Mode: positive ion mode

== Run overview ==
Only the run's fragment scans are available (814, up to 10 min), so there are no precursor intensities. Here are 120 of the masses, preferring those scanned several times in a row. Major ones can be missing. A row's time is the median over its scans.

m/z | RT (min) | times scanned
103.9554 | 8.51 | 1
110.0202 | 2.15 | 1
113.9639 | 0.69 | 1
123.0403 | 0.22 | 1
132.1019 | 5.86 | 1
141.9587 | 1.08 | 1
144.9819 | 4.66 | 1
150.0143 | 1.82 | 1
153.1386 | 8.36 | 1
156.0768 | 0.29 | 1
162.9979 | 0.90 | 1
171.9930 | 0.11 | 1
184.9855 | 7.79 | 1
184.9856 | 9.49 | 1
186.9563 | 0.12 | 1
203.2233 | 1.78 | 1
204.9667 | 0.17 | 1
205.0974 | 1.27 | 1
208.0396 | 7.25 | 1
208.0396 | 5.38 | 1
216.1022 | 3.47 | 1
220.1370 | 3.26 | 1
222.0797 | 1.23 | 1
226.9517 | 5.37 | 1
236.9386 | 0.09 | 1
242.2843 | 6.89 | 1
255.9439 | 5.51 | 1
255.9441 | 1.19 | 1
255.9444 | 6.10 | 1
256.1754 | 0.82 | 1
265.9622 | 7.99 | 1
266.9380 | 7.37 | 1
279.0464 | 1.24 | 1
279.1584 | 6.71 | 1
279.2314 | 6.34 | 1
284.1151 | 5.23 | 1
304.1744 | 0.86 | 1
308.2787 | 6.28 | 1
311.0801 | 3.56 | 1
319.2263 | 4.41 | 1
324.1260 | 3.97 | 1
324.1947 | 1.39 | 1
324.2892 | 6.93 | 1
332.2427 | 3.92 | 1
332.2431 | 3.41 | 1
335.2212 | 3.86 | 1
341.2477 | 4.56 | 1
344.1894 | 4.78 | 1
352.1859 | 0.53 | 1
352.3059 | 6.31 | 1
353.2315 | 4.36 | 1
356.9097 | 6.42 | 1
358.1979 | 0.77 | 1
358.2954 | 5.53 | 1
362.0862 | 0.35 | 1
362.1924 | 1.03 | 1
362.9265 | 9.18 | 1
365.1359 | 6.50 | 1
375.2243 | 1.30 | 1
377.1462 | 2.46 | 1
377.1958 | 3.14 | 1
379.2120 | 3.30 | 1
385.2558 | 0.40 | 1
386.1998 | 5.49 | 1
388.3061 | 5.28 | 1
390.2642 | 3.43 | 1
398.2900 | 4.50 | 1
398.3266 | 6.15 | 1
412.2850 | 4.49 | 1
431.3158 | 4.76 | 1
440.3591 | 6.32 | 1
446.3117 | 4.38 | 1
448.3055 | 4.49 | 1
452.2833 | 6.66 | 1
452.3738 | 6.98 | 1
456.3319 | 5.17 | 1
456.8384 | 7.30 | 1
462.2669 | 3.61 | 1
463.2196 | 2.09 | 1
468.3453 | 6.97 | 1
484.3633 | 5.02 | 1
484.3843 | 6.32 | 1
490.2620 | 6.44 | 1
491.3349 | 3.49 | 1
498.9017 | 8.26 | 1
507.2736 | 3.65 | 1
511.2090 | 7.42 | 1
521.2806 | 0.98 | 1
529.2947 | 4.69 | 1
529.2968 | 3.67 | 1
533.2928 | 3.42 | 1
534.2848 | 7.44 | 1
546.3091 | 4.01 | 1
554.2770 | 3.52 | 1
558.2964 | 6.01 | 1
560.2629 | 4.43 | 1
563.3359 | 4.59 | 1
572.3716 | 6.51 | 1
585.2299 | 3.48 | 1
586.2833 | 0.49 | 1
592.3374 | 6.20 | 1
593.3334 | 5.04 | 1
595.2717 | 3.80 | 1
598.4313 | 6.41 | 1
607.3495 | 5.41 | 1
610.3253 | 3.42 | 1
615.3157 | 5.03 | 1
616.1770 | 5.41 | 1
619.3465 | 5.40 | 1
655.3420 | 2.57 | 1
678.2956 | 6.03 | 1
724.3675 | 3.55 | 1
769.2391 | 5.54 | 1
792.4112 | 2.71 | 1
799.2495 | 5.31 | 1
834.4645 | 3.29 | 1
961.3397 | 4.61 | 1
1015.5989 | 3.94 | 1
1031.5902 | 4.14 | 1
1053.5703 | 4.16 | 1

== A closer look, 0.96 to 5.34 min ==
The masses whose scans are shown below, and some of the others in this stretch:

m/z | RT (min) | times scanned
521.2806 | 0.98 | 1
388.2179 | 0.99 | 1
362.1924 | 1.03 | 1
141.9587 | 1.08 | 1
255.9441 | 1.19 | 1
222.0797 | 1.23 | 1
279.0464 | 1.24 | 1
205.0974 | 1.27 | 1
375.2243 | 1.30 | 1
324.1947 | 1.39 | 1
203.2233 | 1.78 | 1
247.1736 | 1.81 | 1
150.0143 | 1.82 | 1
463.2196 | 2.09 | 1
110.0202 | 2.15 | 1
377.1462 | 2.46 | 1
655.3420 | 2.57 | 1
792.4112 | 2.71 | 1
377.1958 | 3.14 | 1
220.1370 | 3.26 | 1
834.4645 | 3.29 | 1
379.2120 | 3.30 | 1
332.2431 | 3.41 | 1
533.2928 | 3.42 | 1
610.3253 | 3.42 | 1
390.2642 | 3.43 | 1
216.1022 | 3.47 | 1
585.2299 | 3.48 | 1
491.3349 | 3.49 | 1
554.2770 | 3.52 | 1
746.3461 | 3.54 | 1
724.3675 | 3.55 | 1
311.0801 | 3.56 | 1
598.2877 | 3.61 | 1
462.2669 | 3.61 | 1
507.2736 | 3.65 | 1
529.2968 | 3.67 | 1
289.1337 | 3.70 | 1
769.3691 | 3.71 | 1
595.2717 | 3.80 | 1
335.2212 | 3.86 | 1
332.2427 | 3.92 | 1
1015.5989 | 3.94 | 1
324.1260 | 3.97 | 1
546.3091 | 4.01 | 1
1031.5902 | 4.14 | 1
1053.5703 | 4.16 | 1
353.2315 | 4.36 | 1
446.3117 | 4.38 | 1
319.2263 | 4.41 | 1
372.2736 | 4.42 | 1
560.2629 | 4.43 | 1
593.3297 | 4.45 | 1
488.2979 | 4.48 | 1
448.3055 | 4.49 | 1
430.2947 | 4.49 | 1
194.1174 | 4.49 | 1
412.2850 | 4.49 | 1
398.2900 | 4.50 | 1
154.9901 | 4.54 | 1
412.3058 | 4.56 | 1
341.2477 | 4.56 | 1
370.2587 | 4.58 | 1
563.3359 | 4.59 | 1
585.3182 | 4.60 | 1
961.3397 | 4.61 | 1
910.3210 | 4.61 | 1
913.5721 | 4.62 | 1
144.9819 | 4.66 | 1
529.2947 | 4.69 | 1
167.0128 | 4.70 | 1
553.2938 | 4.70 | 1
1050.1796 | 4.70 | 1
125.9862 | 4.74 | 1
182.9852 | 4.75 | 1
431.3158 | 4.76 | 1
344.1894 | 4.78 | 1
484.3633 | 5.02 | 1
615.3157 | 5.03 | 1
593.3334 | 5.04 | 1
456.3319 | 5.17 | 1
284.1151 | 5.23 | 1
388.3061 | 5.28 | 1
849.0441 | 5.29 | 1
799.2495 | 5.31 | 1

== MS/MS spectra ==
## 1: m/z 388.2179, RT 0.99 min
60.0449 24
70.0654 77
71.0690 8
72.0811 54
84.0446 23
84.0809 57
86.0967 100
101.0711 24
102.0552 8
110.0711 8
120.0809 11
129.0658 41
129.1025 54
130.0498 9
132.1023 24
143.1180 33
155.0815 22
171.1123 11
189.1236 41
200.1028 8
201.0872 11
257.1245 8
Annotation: Likely formula C16H29N5O6 ([M+H]+, ion C16H30N5O6+). Confidence 0.88.
Fragment ions:
60.0449 C2H6NO+
70.0654 C4H8N+
72.0811 C4H10N+
84.0446 C4H6NO+
84.0809 C5H10N+
86.0967 C5H12N+
101.0711 C4H9N2O+
102.0552 C4H8NO2+
110.0711 C5H8N3+
120.0809 C8H10N+
129.0658 C5H9N2O2+
129.1025 C6H13N2O+
130.0498 C5H8NO3+
132.1023 C6H14NO2+
143.1180 C7H15N2O+
155.0815 C7H11N2O2+
171.1123 C8H15N2O2+
189.1236 C8H17N2O3+
200.1028 C8H14N3O3+
201.0872 C8H13N2O4+
257.1245 C10H17N4O4+

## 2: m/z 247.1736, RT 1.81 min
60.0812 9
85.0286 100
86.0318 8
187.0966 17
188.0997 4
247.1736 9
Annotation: Low-mass fragments fit 60.0812 C3H10N+. Tentative formulas, best first: C13H27O2S+, score 0.23. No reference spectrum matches.

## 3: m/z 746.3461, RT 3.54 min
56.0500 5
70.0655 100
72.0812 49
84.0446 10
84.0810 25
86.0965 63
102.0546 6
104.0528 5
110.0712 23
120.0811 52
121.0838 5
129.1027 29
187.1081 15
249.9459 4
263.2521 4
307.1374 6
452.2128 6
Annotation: Low-mass fragments fit 129.1027 C6H13N2O+, 120.0811 C8H10N+, 110.0712 C5H8N3+, 102.0546 C4H8NO2+, 86.0965 C5H12N+, 84.0810 C5H10N+, 84.0446 C4H6NO+, 72.0812 C4H10N+, 70.0655 C4H8N+, 56.0500 C3H6N+. No confident formula. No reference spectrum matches.

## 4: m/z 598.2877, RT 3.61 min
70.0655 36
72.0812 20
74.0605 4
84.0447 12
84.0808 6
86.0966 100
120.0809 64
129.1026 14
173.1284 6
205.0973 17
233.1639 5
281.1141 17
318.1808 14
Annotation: Tentative composition C30H40N5O8+. A better scan would help confirm this. Confidence 0.87.
Fragment ions:
70.0655 C4H8N+
72.0812 C4H10N+
74.0605 C3H8NO+
84.0447 C4H6NO+
84.0808 C5H10N+
86.0966 C5H12N+
120.0809 C8H10N+
129.1026 C6H13N2O+
173.1284 C8H17N2O2+
205.0973 C11H13N2O2+
281.1141 C13H17N2O5+
318.1808 C17H24N3O3+

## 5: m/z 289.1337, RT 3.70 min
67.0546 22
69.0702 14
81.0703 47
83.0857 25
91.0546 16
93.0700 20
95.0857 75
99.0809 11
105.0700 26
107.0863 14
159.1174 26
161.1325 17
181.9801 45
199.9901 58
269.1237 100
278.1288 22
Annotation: Low-mass fragments fit 161.1325 C12H17+, 159.1174 C12H15+, 105.0700 C8H9+, 99.0809 C6H11O+, 95.0857 C7H11+, 93.0700 C7H9+, 91.0546 C7H7+, 83.0857 C6H11+, 81.0703 C6H9+, 69.0702 C5H9+, 67.0546 C5H7+. No confident formula. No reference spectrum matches.

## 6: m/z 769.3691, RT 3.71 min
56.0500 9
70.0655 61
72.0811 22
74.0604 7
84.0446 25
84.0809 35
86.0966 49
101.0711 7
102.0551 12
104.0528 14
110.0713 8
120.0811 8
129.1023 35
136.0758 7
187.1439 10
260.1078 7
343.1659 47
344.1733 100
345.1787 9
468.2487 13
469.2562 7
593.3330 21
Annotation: Low-mass fragments fit 136.0758 C8H10NO+, 129.1023 C6H13N2O+, 120.0811 C8H10N+, 110.0713 C5H8N3+, 102.0551 C4H8NO2+, 101.0711 C4H9N2O+, 86.0966 C5H12N+, 84.0809 C5H10N+, 84.0446 C4H6NO+, 74.0604 C3H8NO+, 72.0811 C4H10N+, 70.0655 C4H8N+, 56.0500 C3H6N+. No confident formula. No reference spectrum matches.

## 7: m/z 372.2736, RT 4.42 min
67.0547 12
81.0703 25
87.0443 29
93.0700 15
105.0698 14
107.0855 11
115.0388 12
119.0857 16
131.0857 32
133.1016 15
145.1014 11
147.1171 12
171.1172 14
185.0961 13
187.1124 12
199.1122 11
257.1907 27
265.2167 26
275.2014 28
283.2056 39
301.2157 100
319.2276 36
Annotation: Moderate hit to dinoprost, CCCCCC(O)C=CC1C(O)CC(O)C1CC=CCCCC(=O)O; C20H34O5 as [M+NH4]+. The formula is firmer than the structure.
Fragment ions:
67.0547 C5H7+
81.0703 C6H9+
93.0700 C7H9+
105.0698 C8H9+
107.0855 C8H11+
119.0857 C9H11+
131.0857 C10H11+
133.1016 C10H13+
145.1014 C11H13+
171.1172 C13H15+
185.0961 C13H13O+
187.1124 C13H15O+
199.1122 C14H15O+
257.1907 C18H25O+
265.2167 C17H29O2+
275.2014 C18H27O2+
283.2056 C20H27O+
301.2157 C20H29O2+
319.2276 C20H31O3+ loss of 2 H2O + NH3

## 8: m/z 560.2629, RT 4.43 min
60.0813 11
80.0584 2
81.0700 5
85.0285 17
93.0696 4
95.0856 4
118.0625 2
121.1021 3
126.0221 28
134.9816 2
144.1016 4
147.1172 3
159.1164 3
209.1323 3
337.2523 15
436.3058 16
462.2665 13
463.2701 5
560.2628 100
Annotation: Low-mass fragments fit 159.1164 C12H15+, 147.1172 C11H15+, 95.0856 C7H11+, 93.0696 C7H9+, 85.0285 C4H5O2+, 81.0700 C6H9+, 60.0813 C3H10N+. No confident formula. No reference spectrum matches.

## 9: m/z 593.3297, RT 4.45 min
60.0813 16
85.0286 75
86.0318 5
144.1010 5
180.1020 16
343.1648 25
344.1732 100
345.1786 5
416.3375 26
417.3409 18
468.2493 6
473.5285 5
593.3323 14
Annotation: Low-mass fragments fit 85.0286 C4H5O2+, 60.0813 C3H10N+. No confident formula. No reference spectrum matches.

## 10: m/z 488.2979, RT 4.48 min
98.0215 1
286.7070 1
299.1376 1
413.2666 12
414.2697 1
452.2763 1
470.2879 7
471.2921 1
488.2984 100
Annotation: [M+Na]+ of C26H43NO6; probably glycocholic acid, CC(CCC(=O)NCC(=O)O)C1CCC2C3C(O)CC4CC(O)CCC4(C)C3CC(O)C12C or a near isomer. Confidence 0.80.
Ranked candidates for C26H43NO6 [M+Na]+:
glycocholic acid, CC(CCC(=O)NCC(=O)O)C1CCC2C3C(O)CC4CC(O)CCC4(C)C3CC(O)C12C 38%
CC(CCC(=O)NCC(=O)O)C1CCC2C3CC(O)C4CC(O)CCC4(C)C3CC(O)C12C 11%
CC(CCC(=O)NCC(=O)O)C1CCC2C3(O)CCC4CC(O)CCC4(C)C3CC(O)C12C 5%
other 46%
Fragment ions:
98.0215 C2H5NNaO2+
413.2666 C24H38NaO4+ loss of C2H5NO2
470.2879 C26H41NNaO5+ loss of H2O
488.2984 precursor

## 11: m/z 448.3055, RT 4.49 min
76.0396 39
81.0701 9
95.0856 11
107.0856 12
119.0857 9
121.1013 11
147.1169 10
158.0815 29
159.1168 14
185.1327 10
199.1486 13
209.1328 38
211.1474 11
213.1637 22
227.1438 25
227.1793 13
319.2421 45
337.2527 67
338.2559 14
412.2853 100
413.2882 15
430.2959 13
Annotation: [M+H-H2O]+ of glycocholic acid (C26H43NO6); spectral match. CC(CCC(=O)NCC(=O)O)C1CCC2C3C(O)CC4CC(O)CCC4(C)C3CC(O)C12C.
Fragment ions:
76.0396 C2H6NO2+
81.0701 C6H9+
95.0856 C7H11+
107.0856 C8H11+
119.0857 C9H11+
121.1013 C9H13+
147.1169 C11H15+
158.0815 C7H12NO3+ (*C(C)CCC(=O)NCC(=O)O)
159.1168 C12H15+
185.1327 C14H17+
199.1486 C15H19+
209.1328 C16H17+
211.1474 C16H19+
213.1637 C16H21+
227.1438 C16H19O+
227.1793 C17H23+
319.2421 C24H31+
337.2527 C24H33O+
412.2853 C26H38NO3+ loss of 2 H2O
430.2959 C26H40NO4+ loss of H2O

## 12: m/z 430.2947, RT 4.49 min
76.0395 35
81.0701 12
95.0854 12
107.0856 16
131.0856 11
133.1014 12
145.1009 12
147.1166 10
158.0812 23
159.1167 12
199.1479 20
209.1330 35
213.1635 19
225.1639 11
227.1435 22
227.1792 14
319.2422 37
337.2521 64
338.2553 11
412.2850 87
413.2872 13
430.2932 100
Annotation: Appears at about the same time as scan 11, and the two masses fit one molecule, C26H43NO6, as [M+H-H2O]+ there and [M+H-2H2O]+ here. That would make the ion C26H40NO4+.
Fragment ions:
76.0395 C2H6NO2+
81.0701 C6H9+
95.0854 C7H11+
107.0856 C8H11+
131.0856 C10H11+
133.1014 C10H13+
145.1009 C11H13+
147.1166 C11H15+
158.0812 C7H12NO3+
159.1167 C12H15+
199.1479 C15H19+
209.1330 C16H17+
213.1635 C16H21+
225.1639 C17H21+
227.1435 C16H19O+
227.1792 C17H23+
319.2422 C24H31+
337.2521 C24H33O+ loss of C2H7NO3
412.2850 C26H38NO3+ loss of H2O
430.2932 precursor

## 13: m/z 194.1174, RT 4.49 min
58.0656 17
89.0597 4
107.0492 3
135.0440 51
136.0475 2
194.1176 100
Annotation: Tentatively (4-carboxyphenyl)methyl-trimethylazanium, C[N+](C)(C)Cc1ccc(C(=O)O)cc1 (C11H16NO2, [M]+). Confidence 0.58.
Ranked candidates for C11H16NO2 [M]+:
(4-carboxyphenyl)methyl-trimethylazanium, C[N+](C)(C)Cc1ccc(C(=O)O)cc1 58%
(3-carboxyphenyl)methyl-trimethylazanium, C[N+](C)(C)Cc1cccc(C(=O)O)c1 6%
other 36%
Fragment ions:
58.0656 C3H8N+
107.0492 C7H7O+ loss of C4H9NO
135.0440 C8H7O2+ loss of C3H9N
194.1176 precursor

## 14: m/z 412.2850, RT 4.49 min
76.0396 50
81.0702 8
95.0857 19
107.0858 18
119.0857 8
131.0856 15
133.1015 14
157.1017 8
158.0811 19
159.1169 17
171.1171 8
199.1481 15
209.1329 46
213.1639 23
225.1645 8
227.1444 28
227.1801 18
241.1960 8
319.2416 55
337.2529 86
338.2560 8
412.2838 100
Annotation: Ion formula C26H38NO3+; adduct and structure open. Confidence 0.99.
Fragment ions:
76.0396 C2H6NO2+
81.0702 C6H9+
95.0857 C7H11+
107.0858 C8H11+
119.0857 C9H11+
131.0856 C10H11+
133.1015 C10H13+
157.1017 C12H13+
158.0811 C7H12NO3+
159.1169 C12H15+
171.1171 C13H15+
199.1481 C15H19+
209.1329 C16H17+
213.1639 C16H21+
225.1645 C17H21+
227.1801 C17H23+
241.1960 C18H25+
319.2416 C24H31+ loss of C2H7NO3
337.2529 C24H33O+ loss of C2H5NO2
412.2838 precursor

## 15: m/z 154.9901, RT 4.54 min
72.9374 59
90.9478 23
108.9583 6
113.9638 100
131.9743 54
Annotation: Likely inorganic or metal-containing ion. Confidence 0.80.

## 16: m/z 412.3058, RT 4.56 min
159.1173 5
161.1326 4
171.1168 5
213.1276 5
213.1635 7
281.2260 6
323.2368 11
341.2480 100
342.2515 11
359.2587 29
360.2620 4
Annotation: Tentatively Norcholic acid, CC(CC(=O)O)C1CCC2C3C(O)CC4CC(O)CCC4(C)C3CC(O)C12C (C23H38O5, [M+NH4]+). Confidence 0.53.
Ranked candidates for C23H38O5 [M+NH4]+:
Norcholic acid, CC(CC(=O)O)C1CCC2C3C(O)CC4CC(O)CCC4(C)C3CC(O)C12C 53%
CC(CCC(=O)O)C1CCC2C1C(O)CC1C2C(O)CC2CC(O)CCC21C 8%
CC(CCC(=O)O)C1CCC2C3C(O)CC4CC(O)CCC4C3CC(O)C12C 5%
Noravicholic acid, CC(CC(=O)O)C1C(O)CC2C3C(O)CC4CC(O)CCC4(C)C3CCC21C 4%
CC(CCC(=O)O)C1C(O)CC2C1CCC1C2C(O)CC2CC(O)CCC21C 4%
other 26%
Fragment ions:
159.1173 C12H15+
161.1326 C12H17+
171.1168 C13H15+
213.1276 C15H17O+
213.1635 C16H21+
281.2260 C21H29+
323.2368 C23H31O+
341.2480 C23H33O2+
359.2587 C23H35O3+ loss of 2 H2O + NH3

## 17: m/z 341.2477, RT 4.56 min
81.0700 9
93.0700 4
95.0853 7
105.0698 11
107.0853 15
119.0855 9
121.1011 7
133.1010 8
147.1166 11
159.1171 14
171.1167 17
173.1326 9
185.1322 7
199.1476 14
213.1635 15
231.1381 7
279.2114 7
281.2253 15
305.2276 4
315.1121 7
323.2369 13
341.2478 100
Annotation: Likely formula C23H36O4 ([M+H-2H2O]+, ion C23H33O2+). Confidence 0.84.
Ranked candidates for C23H36O4 [M+H-2H2O]+:
CC(CC(=O)O)C1CCC2C3C=CC4CC(O)CCC4(C)C3CC(O)C12C 8%
CC(CC(=O)O)C1C=CC2C3C(O)CC4CC(O)CCC4(C)C3CCC12C (in silico) 3%
other 89%
Fragment ions:
81.0700 C6H9+
93.0700 C7H9+
95.0853 C7H11+
105.0698 C8H9+
107.0853 C8H11+
119.0855 C9H11+
121.1011 C9H13+
133.1010 C10H13+
147.1166 C11H15+
159.1171 C12H15+
171.1167 C13H15+
173.1326 C13H17+
185.1322 C14H17+
199.1476 C15H19+
213.1635 C16H21+
231.1381 C15H19O2+
279.2114 C21H27+ loss of C2H6O2
305.2276 C23H29+ loss of 2 H2O
323.2369 C23H31O+ loss of H2O
341.2478 precursor

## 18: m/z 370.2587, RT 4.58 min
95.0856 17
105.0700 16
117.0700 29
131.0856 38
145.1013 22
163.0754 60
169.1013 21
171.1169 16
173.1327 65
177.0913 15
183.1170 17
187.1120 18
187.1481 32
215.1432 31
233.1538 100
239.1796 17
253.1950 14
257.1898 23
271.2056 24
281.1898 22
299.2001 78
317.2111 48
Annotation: Ion formula C20H36NO5+; adduct and structure open. Confidence 1.00.
Fragment ions:
95.0856 C7H11+
105.0700 C8H9+
117.0700 C9H9+
131.0856 C10H11+
145.1013 C11H13+
163.0754 C10H11O2+
169.1013 C13H13+
171.1169 C13H15+
173.1327 C13H17+
177.0913 C11H13O2+
183.1170 C14H15+
187.1120 C13H15O+
187.1481 C14H19+
239.1796 C18H23+
253.1950 C19H25+
257.1898 C18H25O+
271.2056 C19H27O+
281.1898 C20H25O+
299.2001 C20H27O2+
317.2111 C20H29O3+ loss of 2 H2O + NH3

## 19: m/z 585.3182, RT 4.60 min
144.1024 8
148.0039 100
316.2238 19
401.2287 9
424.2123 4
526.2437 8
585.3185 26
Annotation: Tentative composition C27H50N2NaO8S+. Confidence 0.65.
Ranked candidates for C27H50N2O8S [M+Na]+:
C[N+](C)(C)CC(CC(=O)[O-])OC(=O)CCCCCCCC=CCCCCCCCC(=O)NCCS(=O)(=O)O (in silico) 15%
other 85%
Fragment ions:
144.1024 C7H14NO2+
316.2238 C18H31NNaO2+
424.2123 C20H35NNaO5S+
526.2437 C24H41NNaO8S+ loss of C3H9N
585.3185 precursor

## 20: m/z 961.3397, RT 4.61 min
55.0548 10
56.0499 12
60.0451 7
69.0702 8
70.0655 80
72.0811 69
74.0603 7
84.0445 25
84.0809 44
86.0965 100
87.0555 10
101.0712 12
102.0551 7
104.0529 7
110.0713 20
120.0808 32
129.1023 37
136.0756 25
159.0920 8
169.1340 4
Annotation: Low-mass fragments fit 159.0920 C10H11N2+, 136.0756 C8H10NO+, 129.1023 C6H13N2O+, 120.0808 C8H10N+, 110.0713 C5H8N3+, 102.0551 C4H8NO2+, 101.0712 C4H9N2O+, 87.0555 C3H7N2O+, 86.0965 C5H12N+, 84.0809 C5H10N+, 84.0445 C4H6NO+, 74.0603 C3H8NO+, 72.0811 C4H10N+, 70.0655 C4H8N+, 69.0702 C5H9+, 60.0451 C2H6NO+, 56.0499 C3H6N+, 55.0548 C4H7+. No confident formula. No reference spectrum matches.

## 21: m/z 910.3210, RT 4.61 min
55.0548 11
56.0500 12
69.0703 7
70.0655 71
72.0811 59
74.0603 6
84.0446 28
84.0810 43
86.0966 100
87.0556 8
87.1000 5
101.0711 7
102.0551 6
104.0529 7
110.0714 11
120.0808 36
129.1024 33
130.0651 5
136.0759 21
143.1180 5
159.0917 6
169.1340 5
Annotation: Low-mass fragments fit 159.0917 C10H11N2+, 136.0759 C8H10NO+, 129.1024 C6H13N2O+, 120.0808 C8H10N+, 110.0714 C5H8N3+, 102.0551 C4H8NO2+, 101.0711 C4H9N2O+, 87.0556 C3H7N2O+, 86.0966 C5H12N+, 84.0810 C5H10N+, 84.0446 C4H6NO+, 74.0603 C3H8NO+, 72.0811 C4H10N+, 70.0655 C4H8N+, 69.0703 C5H9+, 56.0500 C3H6N+, 55.0548 C4H7+. No confident formula. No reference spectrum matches.

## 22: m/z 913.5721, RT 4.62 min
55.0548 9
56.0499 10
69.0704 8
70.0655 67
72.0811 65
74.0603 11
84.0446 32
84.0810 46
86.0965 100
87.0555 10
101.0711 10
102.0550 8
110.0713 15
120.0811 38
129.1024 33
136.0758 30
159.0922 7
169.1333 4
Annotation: Low-mass fragments fit 159.0922 C10H11N2+, 136.0758 C8H10NO+, 129.1024 C6H13N2O+, 120.0811 C8H10N+, 110.0713 C5H8N3+, 102.0550 C4H8NO2+, 101.0711 C4H9N2O+, 87.0555 C3H7N2O+, 86.0965 C5H12N+, 84.0810 C5H10N+, 84.0446 C4H6NO+, 74.0603 C3H8NO+, 72.0811 C4H10N+, 70.0655 C4H8N+, 69.0704 C5H9+, 56.0499 C3H6N+, 55.0548 C4H7+. No confident formula. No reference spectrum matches.

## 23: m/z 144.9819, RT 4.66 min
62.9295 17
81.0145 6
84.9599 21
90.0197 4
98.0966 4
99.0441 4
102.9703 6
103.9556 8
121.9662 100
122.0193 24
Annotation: Likely inorganic or metal-containing ion. Confidence 0.80.

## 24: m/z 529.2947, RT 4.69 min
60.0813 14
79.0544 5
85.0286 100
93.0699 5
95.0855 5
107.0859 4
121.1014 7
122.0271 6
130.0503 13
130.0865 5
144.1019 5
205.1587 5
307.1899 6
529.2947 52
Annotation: Low-mass fragments fit 144.1019 C7H14NO2+, 130.0503 C5H8NO3+, 121.1014 C9H13+, 93.0699 C7H9+, 85.0286 C4H5O2+, 60.0813 C3H10N+. Tentative formulas, best first: C26H45N2O7S+, score 0.45. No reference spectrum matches.

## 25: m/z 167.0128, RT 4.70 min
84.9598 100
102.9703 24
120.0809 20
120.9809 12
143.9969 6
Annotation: Likely calcium adduct ion: CaC5H7N2O2+. Confidence 0.86.

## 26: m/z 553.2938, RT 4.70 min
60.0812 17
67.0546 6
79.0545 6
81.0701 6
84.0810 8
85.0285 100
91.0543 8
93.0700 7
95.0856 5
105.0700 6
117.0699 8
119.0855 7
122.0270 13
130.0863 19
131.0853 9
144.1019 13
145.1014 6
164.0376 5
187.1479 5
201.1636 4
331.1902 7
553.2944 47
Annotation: Low-mass fragments fit 145.1014 C11H13+, 144.1019 C7H14NO2+, 131.0853 C10H11+, 130.0863 C6H12NO2+, 119.0855 C9H11+, 117.0699 C9H9+, 105.0700 C8H9+, 95.0856 C7H11+, 93.0700 C7H9+, 91.0543 C7H7+, 85.0285 C4H5O2+, 84.0810 C5H10N+, 81.0701 C6H9+, 79.0545 C6H7+, 67.0546 C5H7+, 60.0812 C3H10N+. Tentative formulas, best first: C28H45N2O7S+, score 0.43. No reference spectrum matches.

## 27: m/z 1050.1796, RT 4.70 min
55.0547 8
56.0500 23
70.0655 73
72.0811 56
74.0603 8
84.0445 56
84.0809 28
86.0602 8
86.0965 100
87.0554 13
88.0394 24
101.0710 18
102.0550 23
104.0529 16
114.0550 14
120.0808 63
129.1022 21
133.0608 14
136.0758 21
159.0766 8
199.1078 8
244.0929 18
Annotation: Low-mass fragments fit 159.0766 C6H11N2O3+, 136.0758 C8H10NO+, 129.1022 C6H13N2O+, 120.0808 C8H10N+, 114.0550 C5H8NO2+, 102.0550 C4H8NO2+, 101.0710 C4H9N2O+, 88.0394 C3H6NO2+, 87.0554 C3H7N2O+, 86.0965 C5H12N+, 86.0602 C4H8NO+, 84.0809 C5H10N+, 84.0445 C4H6NO+, 74.0603 C3H8NO+, 72.0811 C4H10N+, 70.0655 C4H8N+, 56.0500 C3H6N+, 55.0547 C4H7+. No confident formula. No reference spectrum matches.

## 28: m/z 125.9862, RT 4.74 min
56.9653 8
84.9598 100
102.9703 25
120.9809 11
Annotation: Likely calcium adduct ion: CaC3H4NO2+. Confidence 0.65.

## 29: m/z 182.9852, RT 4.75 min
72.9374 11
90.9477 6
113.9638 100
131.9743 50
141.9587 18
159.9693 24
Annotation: Likely inorganic or metal-containing ion. Confidence 0.80.

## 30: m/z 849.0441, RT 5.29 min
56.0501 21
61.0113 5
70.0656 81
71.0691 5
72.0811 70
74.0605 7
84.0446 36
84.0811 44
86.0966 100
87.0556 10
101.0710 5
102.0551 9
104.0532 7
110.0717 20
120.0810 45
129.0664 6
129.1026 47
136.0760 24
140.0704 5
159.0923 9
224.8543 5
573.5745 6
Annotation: Low-mass fragments fit 159.0923 C10H11N2+, 136.0760 C8H10NO+, 129.1026 C6H13N2O+, 129.0664 C5H9N2O2+, 120.0810 C8H10N+, 102.0551 C4H8NO2+, 87.0556 C3H7N2O+, 86.0966 C5H12N+, 84.0811 C5H10N+, 84.0446 C4H6NO+, 74.0605 C3H8NO+, 72.0811 C4H10N+, 70.0656 C4H8N+, 56.0501 C3H6N+. No confident formula. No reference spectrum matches.

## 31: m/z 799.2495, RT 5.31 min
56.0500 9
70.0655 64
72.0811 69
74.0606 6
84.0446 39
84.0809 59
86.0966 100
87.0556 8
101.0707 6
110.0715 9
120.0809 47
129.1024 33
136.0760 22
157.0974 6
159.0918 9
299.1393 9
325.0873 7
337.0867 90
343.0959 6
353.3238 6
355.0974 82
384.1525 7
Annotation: Low-mass fragments fit 159.0918 C10H11N2+, 157.0974 C7H13N2O2+, 136.0760 C8H10NO+, 129.1024 C6H13N2O+, 120.0809 C8H10N+, 110.0715 C5H8N3+, 101.0707 C4H9N2O+, 87.0556 C3H7N2O+, 86.0966 C5H12N+, 84.0809 C5H10N+, 84.0446 C4H6NO+, 74.0606 C3H8NO+, 72.0811 C4H10N+, 70.0655 C4H8N+, 56.0500 C3H6N+. No confident formula. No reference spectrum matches.

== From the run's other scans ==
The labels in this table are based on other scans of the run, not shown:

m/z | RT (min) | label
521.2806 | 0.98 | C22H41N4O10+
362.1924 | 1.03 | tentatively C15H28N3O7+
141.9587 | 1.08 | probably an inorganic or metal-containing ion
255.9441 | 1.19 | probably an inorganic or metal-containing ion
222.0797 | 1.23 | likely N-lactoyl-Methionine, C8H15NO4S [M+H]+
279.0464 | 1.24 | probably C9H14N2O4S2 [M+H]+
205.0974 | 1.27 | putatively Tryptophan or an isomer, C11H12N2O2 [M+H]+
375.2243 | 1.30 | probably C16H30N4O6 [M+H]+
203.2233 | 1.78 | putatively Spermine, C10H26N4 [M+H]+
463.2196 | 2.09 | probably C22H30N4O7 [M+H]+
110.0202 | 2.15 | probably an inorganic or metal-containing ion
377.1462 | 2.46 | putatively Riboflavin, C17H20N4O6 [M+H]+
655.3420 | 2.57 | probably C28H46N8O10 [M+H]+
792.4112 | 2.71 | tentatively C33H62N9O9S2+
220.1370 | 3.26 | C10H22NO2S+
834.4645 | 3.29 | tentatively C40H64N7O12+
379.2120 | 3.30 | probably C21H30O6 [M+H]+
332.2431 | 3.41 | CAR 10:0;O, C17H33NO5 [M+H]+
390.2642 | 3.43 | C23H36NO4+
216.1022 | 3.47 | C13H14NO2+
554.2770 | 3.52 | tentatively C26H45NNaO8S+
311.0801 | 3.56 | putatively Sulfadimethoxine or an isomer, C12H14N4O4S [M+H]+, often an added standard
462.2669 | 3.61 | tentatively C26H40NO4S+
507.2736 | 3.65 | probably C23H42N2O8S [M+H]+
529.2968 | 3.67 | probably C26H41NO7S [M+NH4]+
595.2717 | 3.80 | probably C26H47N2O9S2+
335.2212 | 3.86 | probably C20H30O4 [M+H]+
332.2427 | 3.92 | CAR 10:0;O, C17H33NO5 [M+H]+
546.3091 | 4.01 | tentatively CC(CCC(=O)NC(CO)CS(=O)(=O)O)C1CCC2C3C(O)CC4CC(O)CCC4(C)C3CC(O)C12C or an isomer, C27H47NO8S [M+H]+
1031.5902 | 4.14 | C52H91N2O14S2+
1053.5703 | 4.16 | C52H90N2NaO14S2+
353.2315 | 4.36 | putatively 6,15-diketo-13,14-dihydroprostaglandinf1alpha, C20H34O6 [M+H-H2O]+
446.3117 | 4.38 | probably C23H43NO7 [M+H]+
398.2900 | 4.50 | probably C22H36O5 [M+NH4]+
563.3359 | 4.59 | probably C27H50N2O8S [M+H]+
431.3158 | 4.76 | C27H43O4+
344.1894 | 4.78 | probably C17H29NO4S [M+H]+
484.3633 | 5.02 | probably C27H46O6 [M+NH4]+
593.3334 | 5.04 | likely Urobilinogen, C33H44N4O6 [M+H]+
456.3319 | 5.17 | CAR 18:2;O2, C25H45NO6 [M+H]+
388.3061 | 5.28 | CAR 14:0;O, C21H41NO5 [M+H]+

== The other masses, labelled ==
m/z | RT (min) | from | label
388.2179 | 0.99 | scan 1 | probably C16H29N5O6 [M+H]+
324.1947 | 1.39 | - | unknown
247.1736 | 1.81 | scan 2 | unknown
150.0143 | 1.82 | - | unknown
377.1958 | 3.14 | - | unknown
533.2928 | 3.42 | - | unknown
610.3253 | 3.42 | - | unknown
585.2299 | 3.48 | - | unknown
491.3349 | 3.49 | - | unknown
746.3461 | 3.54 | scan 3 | unknown
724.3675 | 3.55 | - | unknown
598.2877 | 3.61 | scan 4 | tentatively C30H40N5O8+
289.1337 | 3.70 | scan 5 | unknown
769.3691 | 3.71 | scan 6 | unknown
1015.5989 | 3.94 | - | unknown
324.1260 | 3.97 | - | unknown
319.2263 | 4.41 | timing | probably [M+H-2H2O]+ of the molecule that gives 372.2736 (tentatively dinoprost or an isomer)
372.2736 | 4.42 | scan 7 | tentatively dinoprost or an isomer, C20H34O5 [M+NH4]+
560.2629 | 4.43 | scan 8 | unknown
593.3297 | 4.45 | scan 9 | unknown
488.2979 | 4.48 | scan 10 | likely glycocholic acid or an isomer, C26H43NO6 [M+Na]+
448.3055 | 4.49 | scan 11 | putatively glycocholic acid, C26H43NO6 [M+H-H2O]+
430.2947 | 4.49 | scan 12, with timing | probably [M+H-2H2O]+ of the molecule that gives 448.3055 (putatively glycocholic acid)
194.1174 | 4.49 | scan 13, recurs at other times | tentatively (4-carboxyphenyl)methyl-trimethylazanium, C11H16NO2 [M]+, usually a lab contaminant (perhaps background, or a peak's tail)
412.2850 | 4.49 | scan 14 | C26H38NO3+
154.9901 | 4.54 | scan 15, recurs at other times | probably an inorganic or metal-containing ion (perhaps background, or a peak's tail)
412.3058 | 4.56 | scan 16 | tentatively Norcholic acid, C23H38O5 [M+NH4]+
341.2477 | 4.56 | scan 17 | probably C23H36O4 [M+H-2H2O]+
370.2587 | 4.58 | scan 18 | C20H36NO5+
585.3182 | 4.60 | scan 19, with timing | probably [M+Na]+ of the molecule that gives 563.3359 (C27H50N2O8S)
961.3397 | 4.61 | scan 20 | unknown
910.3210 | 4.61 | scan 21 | unknown
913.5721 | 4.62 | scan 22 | unknown
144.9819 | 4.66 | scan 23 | probably an inorganic or metal-containing ion
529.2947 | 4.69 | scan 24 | unknown
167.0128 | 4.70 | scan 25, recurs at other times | probably a calcium adduct ion (perhaps background, or a peak's tail)
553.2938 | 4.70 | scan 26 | unknown
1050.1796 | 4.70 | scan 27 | unknown
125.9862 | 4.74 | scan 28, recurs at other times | probably a calcium adduct ion (perhaps background, or a peak's tail)
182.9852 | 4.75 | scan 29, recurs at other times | probably an inorganic or metal-containing ion (perhaps background, or a peak's tail)
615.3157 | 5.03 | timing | probably [M+Na]+ of the molecule that gives 593.3334 (likely Urobilinogen)
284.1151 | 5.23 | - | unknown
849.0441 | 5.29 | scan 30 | unknown
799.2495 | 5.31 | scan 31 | unknown

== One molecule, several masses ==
- At 4.42 min, 2 masses probably come from one molecule, tentatively dinoprost or an isomer (C20H34O5): 372.2736 [M+NH4]+ and 319.2263 [M+H-2H2O]+.
- At 4.49 min, 2 masses probably come from one molecule, putatively glycocholic acid (C26H43NO6): 448.3055 [M+H-H2O]+ and 430.2947 [M+H-2H2O]+.
- At 4.59 min, 2 masses probably come from one molecule, C27H50N2O8S: 563.3359 [M+H]+ and 585.3182 [M+Na]+.
- At 5.04 min, 2 masses probably come from one molecule, likely Urobilinogen (C33H44N4O6): 593.3334 [M+H]+ and 615.3157 [M+Na]+.